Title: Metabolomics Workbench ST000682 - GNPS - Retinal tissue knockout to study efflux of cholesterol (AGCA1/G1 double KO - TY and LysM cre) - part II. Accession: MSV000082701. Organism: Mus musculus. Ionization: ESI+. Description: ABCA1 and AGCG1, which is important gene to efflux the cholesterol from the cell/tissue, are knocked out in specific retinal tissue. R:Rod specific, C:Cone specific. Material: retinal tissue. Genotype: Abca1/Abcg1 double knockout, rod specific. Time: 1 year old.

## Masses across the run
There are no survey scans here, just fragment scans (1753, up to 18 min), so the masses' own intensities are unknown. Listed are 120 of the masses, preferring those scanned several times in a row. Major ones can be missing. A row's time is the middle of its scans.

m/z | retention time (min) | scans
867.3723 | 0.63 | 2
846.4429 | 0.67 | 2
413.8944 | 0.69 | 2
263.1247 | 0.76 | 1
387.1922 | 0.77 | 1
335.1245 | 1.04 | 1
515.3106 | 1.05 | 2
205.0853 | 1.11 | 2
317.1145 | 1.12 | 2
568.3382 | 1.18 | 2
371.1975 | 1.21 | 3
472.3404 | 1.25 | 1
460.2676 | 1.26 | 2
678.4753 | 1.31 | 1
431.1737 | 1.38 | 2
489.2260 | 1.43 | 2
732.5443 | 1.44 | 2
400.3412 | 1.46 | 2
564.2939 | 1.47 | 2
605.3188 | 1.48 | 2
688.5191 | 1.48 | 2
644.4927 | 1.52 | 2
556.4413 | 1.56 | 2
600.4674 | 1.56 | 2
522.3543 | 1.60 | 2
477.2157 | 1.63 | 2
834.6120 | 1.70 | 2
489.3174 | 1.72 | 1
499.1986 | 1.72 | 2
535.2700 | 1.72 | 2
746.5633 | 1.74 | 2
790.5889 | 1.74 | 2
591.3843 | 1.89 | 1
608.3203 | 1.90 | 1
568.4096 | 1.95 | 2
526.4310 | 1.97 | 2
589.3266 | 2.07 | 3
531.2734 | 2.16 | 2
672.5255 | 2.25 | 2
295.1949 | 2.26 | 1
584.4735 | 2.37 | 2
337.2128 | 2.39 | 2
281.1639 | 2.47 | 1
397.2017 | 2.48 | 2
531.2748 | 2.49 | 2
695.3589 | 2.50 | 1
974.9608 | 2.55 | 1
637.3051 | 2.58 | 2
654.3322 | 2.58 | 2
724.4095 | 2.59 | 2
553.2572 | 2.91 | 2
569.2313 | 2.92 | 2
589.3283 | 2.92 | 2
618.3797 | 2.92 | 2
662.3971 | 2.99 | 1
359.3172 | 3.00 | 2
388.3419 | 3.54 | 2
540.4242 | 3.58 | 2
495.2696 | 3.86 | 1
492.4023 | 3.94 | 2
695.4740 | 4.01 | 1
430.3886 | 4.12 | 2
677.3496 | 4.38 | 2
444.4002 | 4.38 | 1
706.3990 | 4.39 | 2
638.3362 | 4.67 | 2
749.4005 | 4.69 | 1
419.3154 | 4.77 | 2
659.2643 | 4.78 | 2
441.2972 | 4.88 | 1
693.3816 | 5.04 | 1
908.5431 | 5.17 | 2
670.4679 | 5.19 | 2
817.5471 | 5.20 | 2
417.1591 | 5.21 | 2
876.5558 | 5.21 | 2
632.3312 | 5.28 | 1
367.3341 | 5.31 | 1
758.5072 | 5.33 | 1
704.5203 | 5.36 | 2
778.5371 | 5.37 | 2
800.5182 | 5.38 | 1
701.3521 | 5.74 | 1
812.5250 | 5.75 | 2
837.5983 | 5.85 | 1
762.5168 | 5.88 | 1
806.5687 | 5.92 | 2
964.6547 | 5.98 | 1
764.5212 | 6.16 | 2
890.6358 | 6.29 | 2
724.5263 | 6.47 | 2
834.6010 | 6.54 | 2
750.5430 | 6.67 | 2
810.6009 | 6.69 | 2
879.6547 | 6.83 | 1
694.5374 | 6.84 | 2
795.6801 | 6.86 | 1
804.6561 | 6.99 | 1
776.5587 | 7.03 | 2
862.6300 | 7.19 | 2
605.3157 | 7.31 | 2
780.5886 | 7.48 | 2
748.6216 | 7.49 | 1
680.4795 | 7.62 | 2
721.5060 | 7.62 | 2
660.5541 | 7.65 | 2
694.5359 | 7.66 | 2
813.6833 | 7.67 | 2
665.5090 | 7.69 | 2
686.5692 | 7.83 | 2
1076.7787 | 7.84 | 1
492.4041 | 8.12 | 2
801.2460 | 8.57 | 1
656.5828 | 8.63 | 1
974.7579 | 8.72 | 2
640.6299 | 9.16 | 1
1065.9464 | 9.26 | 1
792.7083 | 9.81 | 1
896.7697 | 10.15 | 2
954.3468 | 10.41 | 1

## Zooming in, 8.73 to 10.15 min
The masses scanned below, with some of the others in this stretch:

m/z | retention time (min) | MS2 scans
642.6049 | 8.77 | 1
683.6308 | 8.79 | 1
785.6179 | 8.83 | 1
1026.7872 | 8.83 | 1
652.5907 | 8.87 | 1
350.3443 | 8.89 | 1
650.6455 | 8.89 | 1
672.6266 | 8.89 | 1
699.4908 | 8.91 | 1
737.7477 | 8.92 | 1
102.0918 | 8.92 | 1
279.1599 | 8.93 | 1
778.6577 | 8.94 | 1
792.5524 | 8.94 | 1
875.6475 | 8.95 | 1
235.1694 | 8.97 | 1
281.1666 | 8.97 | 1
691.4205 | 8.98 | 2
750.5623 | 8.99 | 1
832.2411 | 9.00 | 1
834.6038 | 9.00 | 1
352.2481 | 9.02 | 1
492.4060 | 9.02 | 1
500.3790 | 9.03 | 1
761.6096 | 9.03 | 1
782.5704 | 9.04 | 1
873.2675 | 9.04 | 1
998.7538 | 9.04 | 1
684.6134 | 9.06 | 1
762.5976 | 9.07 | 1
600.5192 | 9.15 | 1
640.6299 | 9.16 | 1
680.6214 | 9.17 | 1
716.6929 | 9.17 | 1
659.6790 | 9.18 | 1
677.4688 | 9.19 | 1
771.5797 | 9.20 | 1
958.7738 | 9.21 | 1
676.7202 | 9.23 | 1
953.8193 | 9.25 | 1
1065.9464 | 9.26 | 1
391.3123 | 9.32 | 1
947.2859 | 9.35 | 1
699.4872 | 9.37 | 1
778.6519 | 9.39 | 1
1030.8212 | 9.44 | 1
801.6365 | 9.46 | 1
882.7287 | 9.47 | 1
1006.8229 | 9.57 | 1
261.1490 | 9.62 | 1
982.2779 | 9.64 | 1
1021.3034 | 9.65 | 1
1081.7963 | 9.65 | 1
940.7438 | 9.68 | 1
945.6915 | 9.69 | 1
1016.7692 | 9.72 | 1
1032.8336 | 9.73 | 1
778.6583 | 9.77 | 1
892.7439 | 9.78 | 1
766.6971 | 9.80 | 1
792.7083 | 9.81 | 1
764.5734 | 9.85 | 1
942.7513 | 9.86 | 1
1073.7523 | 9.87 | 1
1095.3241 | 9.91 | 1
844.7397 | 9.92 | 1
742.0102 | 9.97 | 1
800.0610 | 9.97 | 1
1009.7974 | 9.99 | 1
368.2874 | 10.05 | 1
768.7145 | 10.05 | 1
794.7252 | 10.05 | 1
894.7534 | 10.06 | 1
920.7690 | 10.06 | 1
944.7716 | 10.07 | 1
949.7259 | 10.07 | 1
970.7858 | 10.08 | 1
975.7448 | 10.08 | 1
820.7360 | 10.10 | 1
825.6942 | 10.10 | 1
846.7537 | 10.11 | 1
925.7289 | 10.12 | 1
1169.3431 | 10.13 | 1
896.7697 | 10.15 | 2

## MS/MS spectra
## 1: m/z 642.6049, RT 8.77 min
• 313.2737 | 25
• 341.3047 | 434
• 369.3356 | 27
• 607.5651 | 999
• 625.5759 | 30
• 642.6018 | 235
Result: Lipid: DG 18:0_18:0 (C39H76O5, [M+NH4]+). The spectrum gives chain length, not branching or attachment site.

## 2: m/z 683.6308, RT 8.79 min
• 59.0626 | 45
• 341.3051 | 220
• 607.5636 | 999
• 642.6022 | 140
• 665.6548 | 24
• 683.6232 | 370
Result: Composition C41H83N2O5+; not identified further. This ion alone may not settle the call.

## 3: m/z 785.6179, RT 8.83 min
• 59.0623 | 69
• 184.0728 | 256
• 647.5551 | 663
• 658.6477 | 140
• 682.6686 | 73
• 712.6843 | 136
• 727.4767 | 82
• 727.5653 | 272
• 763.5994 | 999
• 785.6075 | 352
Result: Best ion formula, uncertain: C44H86N2O7P+.

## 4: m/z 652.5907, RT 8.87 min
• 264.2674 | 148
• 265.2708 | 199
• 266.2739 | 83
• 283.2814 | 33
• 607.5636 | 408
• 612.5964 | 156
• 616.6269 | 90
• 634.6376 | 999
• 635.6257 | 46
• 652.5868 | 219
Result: Reads as inorganic or metal-containing ion. This scan alone may not settle the call.

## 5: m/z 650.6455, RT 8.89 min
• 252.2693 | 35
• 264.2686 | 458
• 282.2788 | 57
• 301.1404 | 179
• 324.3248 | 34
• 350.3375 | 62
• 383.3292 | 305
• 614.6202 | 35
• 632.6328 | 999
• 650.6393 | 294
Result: Lipid: Cer 18:1;O2/24:0 (C42H83NO3, [M+H]+). Double-bond positions are not determined.

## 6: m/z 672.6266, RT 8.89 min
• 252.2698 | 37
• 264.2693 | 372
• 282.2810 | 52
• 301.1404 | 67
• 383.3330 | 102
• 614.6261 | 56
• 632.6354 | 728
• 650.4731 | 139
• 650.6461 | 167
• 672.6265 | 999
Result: Appears at about the same time as scan 5, and the two masses fit one molecule, C42H83NO3, as [M+H]+ there and [M+Na]+ here. The ion is then C42H83NNaO3+.

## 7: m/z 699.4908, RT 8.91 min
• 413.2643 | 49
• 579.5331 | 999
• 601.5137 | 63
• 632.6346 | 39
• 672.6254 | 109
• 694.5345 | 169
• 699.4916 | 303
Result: C37H73NaO8P+; most likely C37H73O8P as [M+Na]+. No structure assigned.

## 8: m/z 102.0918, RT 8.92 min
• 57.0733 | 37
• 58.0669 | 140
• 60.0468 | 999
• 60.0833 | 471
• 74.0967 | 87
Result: Best ion formula, uncertain: C5H12NO+.

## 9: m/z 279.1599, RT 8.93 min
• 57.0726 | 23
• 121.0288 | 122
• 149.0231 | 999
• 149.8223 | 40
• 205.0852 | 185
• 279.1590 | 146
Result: [M+H]+ of C16H22O4; a weak lead is Dibutyl phthalate, CCCCOC(=O)c1ccccc1C(=O)OCCCC or something close to it.

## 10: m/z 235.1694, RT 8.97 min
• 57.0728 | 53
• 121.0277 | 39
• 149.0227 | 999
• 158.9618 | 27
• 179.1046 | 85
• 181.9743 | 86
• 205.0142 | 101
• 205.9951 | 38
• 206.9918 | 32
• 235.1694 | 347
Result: Best ion formula, uncertain: C15H23O2+. This spectrum alone may not be enough to confirm it. Much of the strong signal is not assigned to this ion.

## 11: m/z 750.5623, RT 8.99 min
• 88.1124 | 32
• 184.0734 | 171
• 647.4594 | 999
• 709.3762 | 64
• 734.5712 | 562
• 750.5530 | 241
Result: Best ion formula, uncertain: C40H81NO9P+.

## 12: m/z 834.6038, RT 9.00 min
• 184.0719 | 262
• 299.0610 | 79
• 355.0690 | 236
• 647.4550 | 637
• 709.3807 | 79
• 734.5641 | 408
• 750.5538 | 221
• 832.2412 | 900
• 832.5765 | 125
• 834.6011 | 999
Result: Best ion formula, uncertain: C48H85NO8P+. This scan alone may not settle the call.

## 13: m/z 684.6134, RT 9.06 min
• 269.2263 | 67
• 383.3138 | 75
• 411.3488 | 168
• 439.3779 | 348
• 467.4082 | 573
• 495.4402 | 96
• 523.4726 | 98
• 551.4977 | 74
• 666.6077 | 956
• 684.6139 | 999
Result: Lipid: TG 38:0 (C41H78O6, [M+NH4]+). Sum composition; the individual chains are not resolved.

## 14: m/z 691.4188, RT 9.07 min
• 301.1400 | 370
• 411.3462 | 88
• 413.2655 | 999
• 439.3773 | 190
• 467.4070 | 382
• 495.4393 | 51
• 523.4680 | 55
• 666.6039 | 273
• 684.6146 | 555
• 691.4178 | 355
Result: C40H60NaO8+; most likely C40H60O8 as [M+Na]+. No structure assigned.
Possible structures for C40H60O8 [M+Na]+ (probability):
CCC(C)C(=O)c1c(O)c(CC=C(C)C)c(O)c(C(CCCCC(C)C)c2c(O)c(CC=C(C)C)c(O)c(C(O)C(C)CC)c2O)c1O (in silico), p=15%
not listed, p=85%

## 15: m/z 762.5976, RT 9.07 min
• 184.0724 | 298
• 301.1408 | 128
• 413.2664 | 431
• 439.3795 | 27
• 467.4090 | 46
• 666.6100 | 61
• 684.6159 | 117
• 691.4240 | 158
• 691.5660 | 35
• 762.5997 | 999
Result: Fragments are those of a phosphatidylcholine. Mass fits PC 34:0, C42H84NO8P, as [M+H]+.

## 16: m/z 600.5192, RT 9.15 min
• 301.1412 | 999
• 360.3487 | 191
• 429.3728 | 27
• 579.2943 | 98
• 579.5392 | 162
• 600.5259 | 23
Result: Best ion formula, uncertain: C35H70NO6+.

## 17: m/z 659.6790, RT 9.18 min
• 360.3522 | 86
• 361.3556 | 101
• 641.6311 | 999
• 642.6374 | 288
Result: Reads as inorganic or metal-containing ion.

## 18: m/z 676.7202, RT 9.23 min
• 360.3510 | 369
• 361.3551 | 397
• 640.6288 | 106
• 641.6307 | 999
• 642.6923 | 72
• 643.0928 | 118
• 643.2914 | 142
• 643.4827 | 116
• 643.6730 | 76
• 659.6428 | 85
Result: Reads as inorganic or metal-containing ion.

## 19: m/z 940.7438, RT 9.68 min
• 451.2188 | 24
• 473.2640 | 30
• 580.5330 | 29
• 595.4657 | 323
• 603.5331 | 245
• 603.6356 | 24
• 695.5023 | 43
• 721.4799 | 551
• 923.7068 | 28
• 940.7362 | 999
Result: Best ion formula, uncertain: C61H98NO6+. This scan alone may not settle the call.

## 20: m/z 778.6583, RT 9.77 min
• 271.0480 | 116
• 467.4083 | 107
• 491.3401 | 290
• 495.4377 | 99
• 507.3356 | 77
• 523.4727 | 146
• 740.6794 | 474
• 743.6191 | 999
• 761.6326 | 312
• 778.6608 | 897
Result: Neutral losses: NH3 to 761.6326, H2O + NH3 to 743.6191.

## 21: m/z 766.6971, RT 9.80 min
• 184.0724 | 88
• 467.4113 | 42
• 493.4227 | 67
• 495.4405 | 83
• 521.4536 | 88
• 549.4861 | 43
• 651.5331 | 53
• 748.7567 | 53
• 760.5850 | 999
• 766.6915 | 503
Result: Composition C47H92NO6+; not identified further. Much of the strong signal is not assigned to this ion.

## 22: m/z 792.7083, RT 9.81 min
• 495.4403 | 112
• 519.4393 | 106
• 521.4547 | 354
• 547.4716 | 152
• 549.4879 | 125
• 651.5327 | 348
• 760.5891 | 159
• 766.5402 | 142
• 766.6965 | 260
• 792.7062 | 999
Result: Level 3: TG 46:2 | C49H90O6 | [M+NH4]+.

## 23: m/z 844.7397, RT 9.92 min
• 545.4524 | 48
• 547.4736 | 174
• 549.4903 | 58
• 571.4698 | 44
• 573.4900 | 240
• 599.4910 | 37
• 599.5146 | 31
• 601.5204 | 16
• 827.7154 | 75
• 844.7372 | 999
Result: [M+NH4]+ of TG 50:4, C53H94O6 (rule-based lipid annotation). Only the total of carbons and double bonds is known.

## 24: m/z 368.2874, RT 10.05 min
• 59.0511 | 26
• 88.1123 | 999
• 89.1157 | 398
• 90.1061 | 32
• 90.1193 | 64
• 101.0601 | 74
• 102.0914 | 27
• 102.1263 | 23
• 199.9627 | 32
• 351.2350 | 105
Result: By mass alone: 101.0601 C5H9O2+, 88.1123 C5H14N+.

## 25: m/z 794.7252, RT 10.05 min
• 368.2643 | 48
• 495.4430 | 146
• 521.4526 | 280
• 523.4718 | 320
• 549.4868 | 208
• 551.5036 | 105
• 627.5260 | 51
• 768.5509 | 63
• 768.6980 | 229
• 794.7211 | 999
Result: Level 3: TG 46:1 | C49H92O6 | [M+NH4]+. Sum composition; the individual chains are not resolved.

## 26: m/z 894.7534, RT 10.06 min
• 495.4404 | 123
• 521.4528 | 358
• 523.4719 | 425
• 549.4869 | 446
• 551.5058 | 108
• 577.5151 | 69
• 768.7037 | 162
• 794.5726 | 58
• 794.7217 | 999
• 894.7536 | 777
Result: Composition C57H100NO6+; not identified further. Likely class: Glycerolipids.

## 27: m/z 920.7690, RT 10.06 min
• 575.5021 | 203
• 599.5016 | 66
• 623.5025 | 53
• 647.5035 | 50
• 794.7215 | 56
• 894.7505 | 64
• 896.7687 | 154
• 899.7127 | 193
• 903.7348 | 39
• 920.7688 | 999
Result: Composition C59H102NO6+; not identified further.

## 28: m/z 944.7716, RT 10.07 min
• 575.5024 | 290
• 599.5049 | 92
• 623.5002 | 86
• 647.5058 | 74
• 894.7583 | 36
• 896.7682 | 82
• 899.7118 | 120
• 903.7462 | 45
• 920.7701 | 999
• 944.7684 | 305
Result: Neutral losses: C2H7N to 899.7118. Composition C61H102NO6+; not identified further.

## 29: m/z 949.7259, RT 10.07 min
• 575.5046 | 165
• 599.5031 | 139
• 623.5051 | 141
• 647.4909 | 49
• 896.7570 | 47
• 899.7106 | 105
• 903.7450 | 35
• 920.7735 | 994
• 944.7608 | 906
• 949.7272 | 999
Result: Composition C61H98NaO6+; not identified further. This ion alone may not settle the call. Much of the strong signal is not assigned to this ion.

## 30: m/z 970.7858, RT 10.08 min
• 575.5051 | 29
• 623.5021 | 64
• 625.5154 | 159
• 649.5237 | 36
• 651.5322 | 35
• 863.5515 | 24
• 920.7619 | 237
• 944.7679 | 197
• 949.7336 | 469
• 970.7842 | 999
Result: Composition C63H104NO6+; not identified further.

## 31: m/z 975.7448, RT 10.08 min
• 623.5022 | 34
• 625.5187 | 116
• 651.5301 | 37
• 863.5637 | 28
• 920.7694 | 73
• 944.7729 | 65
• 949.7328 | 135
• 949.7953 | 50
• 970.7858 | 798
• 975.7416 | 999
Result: Best ion formula, uncertain: C63H100NaO6+.

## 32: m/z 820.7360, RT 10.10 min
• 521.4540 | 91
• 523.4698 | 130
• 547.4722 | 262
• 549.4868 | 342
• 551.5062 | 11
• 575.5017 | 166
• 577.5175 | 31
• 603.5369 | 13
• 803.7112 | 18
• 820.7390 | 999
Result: Lipid: TG 48:2 (C51H94O6, [M+NH4]+). Only the total of carbons and double bonds is known.

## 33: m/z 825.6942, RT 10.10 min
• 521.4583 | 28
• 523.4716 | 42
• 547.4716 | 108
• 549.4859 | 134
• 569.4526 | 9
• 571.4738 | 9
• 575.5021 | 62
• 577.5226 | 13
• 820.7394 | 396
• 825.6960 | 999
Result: Elutes with scan 32, and together they fit one molecule, C51H94O6, as [M+NH4]+ there and [M+Na]+ here. That would make the ion C51H94NaO6+.

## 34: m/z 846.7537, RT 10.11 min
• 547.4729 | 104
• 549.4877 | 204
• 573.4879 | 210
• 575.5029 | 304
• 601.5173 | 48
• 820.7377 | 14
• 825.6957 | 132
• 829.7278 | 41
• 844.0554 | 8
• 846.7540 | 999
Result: Level 3: TG 50:3 | C53H96O6 | [M+NH4]+. Only the total of carbons and double bonds is known.

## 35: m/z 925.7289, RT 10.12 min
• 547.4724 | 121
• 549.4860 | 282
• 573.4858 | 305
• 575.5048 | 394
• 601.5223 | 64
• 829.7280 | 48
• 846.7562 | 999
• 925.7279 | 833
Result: Best ion formula, uncertain: C59H98NaO6+. This ion alone may not settle the call.

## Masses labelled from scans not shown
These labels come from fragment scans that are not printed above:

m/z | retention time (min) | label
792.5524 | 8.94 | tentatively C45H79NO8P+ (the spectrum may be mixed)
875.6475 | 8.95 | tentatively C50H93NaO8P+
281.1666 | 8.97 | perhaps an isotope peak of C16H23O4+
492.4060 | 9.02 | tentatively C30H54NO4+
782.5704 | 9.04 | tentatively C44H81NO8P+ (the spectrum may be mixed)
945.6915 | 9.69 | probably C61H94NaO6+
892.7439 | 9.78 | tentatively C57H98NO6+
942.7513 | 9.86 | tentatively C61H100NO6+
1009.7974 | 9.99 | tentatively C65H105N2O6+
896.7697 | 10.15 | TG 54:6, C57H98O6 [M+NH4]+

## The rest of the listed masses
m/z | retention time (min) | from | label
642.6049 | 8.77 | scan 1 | DG 18:0_18:0, C39H76O5 [M+NH4]+
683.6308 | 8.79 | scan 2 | probably C41H83N2O5+
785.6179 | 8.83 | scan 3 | tentatively C44H86N2O7P+
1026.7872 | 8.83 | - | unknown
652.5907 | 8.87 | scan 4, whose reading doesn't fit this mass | unknown
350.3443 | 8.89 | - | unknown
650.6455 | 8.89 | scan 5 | Cer 18:1;O2/24:0, C42H83NO3 [M+H]+
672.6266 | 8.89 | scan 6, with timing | probably [M+Na]+ of the molecule that gives 650.6455 (Cer 18:1;O2/24:0)
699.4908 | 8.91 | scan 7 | probably C37H73O8P [M+Na]+
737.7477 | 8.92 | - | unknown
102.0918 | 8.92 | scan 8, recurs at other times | tentatively C5H12NO+ (perhaps background, or a peak's tail)
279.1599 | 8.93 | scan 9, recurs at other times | tentatively Dibutyl phthalate or an isomer, C16H22O4 [M+H]+, usually a lab contaminant (perhaps background, or a peak's tail)
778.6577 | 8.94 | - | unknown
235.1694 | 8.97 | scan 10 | tentatively C15H23O2+ (the spectrum may be mixed)
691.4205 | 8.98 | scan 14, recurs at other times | probably C40H60O8 [M+Na]+ (perhaps background, or a peak's tail)
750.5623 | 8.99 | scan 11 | tentatively C40H81NO9P+
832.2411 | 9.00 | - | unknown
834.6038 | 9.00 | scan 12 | tentatively C48H85NO8P+
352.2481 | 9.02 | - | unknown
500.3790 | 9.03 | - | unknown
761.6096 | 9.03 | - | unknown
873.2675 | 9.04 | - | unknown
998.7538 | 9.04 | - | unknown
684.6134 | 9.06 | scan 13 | TG 38:0, C41H78O6 [M+NH4]+
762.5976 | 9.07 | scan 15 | PC 34:0, C42H84NO8P [M+H]+
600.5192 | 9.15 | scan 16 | tentatively C35H70NO6+
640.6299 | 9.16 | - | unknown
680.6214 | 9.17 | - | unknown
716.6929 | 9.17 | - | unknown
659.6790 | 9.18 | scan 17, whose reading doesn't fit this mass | unknown
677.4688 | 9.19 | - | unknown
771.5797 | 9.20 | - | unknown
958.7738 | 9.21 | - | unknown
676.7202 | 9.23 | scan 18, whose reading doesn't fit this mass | unknown
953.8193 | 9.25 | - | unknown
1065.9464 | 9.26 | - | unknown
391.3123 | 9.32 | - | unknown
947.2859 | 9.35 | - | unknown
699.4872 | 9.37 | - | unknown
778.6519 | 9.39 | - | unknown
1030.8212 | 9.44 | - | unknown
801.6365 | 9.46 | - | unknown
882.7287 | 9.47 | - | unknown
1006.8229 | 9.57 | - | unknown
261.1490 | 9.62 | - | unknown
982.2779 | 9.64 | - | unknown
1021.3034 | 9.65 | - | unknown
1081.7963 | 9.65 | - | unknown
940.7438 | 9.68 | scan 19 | tentatively C61H98NO6+
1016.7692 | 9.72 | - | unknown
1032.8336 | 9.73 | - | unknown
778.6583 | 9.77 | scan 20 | unknown
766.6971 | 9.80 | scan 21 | probably C47H92NO6+ (the spectrum may be mixed)
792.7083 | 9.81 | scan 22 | TG 46:2, C49H90O6 [M+NH4]+
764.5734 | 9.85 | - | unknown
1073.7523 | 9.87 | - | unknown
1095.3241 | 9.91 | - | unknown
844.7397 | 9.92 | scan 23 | TG 50:4, C53H94O6 [M+NH4]+
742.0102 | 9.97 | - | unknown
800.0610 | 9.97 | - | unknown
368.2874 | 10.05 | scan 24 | unknown
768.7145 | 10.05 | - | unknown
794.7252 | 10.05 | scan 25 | TG 46:1, C49H92O6 [M+NH4]+
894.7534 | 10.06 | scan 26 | C57H100NO6+
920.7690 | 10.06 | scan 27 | C59H102NO6+
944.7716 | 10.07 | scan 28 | probably C61H102NO6+
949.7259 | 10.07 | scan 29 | probably C61H98NaO6+ (the spectrum may be mixed)
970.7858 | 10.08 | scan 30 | probably C63H104NO6+
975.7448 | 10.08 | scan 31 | tentatively C63H100NaO6+
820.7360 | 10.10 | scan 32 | TG 48:2, C51H94O6 [M+NH4]+
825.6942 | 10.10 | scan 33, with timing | probably [M+Na]+ of the molecule that gives 820.7360 (TG 48:2)
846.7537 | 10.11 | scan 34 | TG 50:3, C53H96O6 [M+NH4]+
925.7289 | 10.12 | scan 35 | tentatively C59H98NaO6+
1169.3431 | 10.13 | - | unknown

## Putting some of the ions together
- At 8.89 min, 2 masses probably come from one molecule, Cer 18:1;O2/24:0 (C42H83NO3): 650.6455 [M+H]+ and 672.6266 [M+Na]+.
- At 10.10 min, 2 masses probably come from one molecule, TG 48:2 (C51H94O6): 820.7360 [M+NH4]+ and 825.6942 [M+Na]+.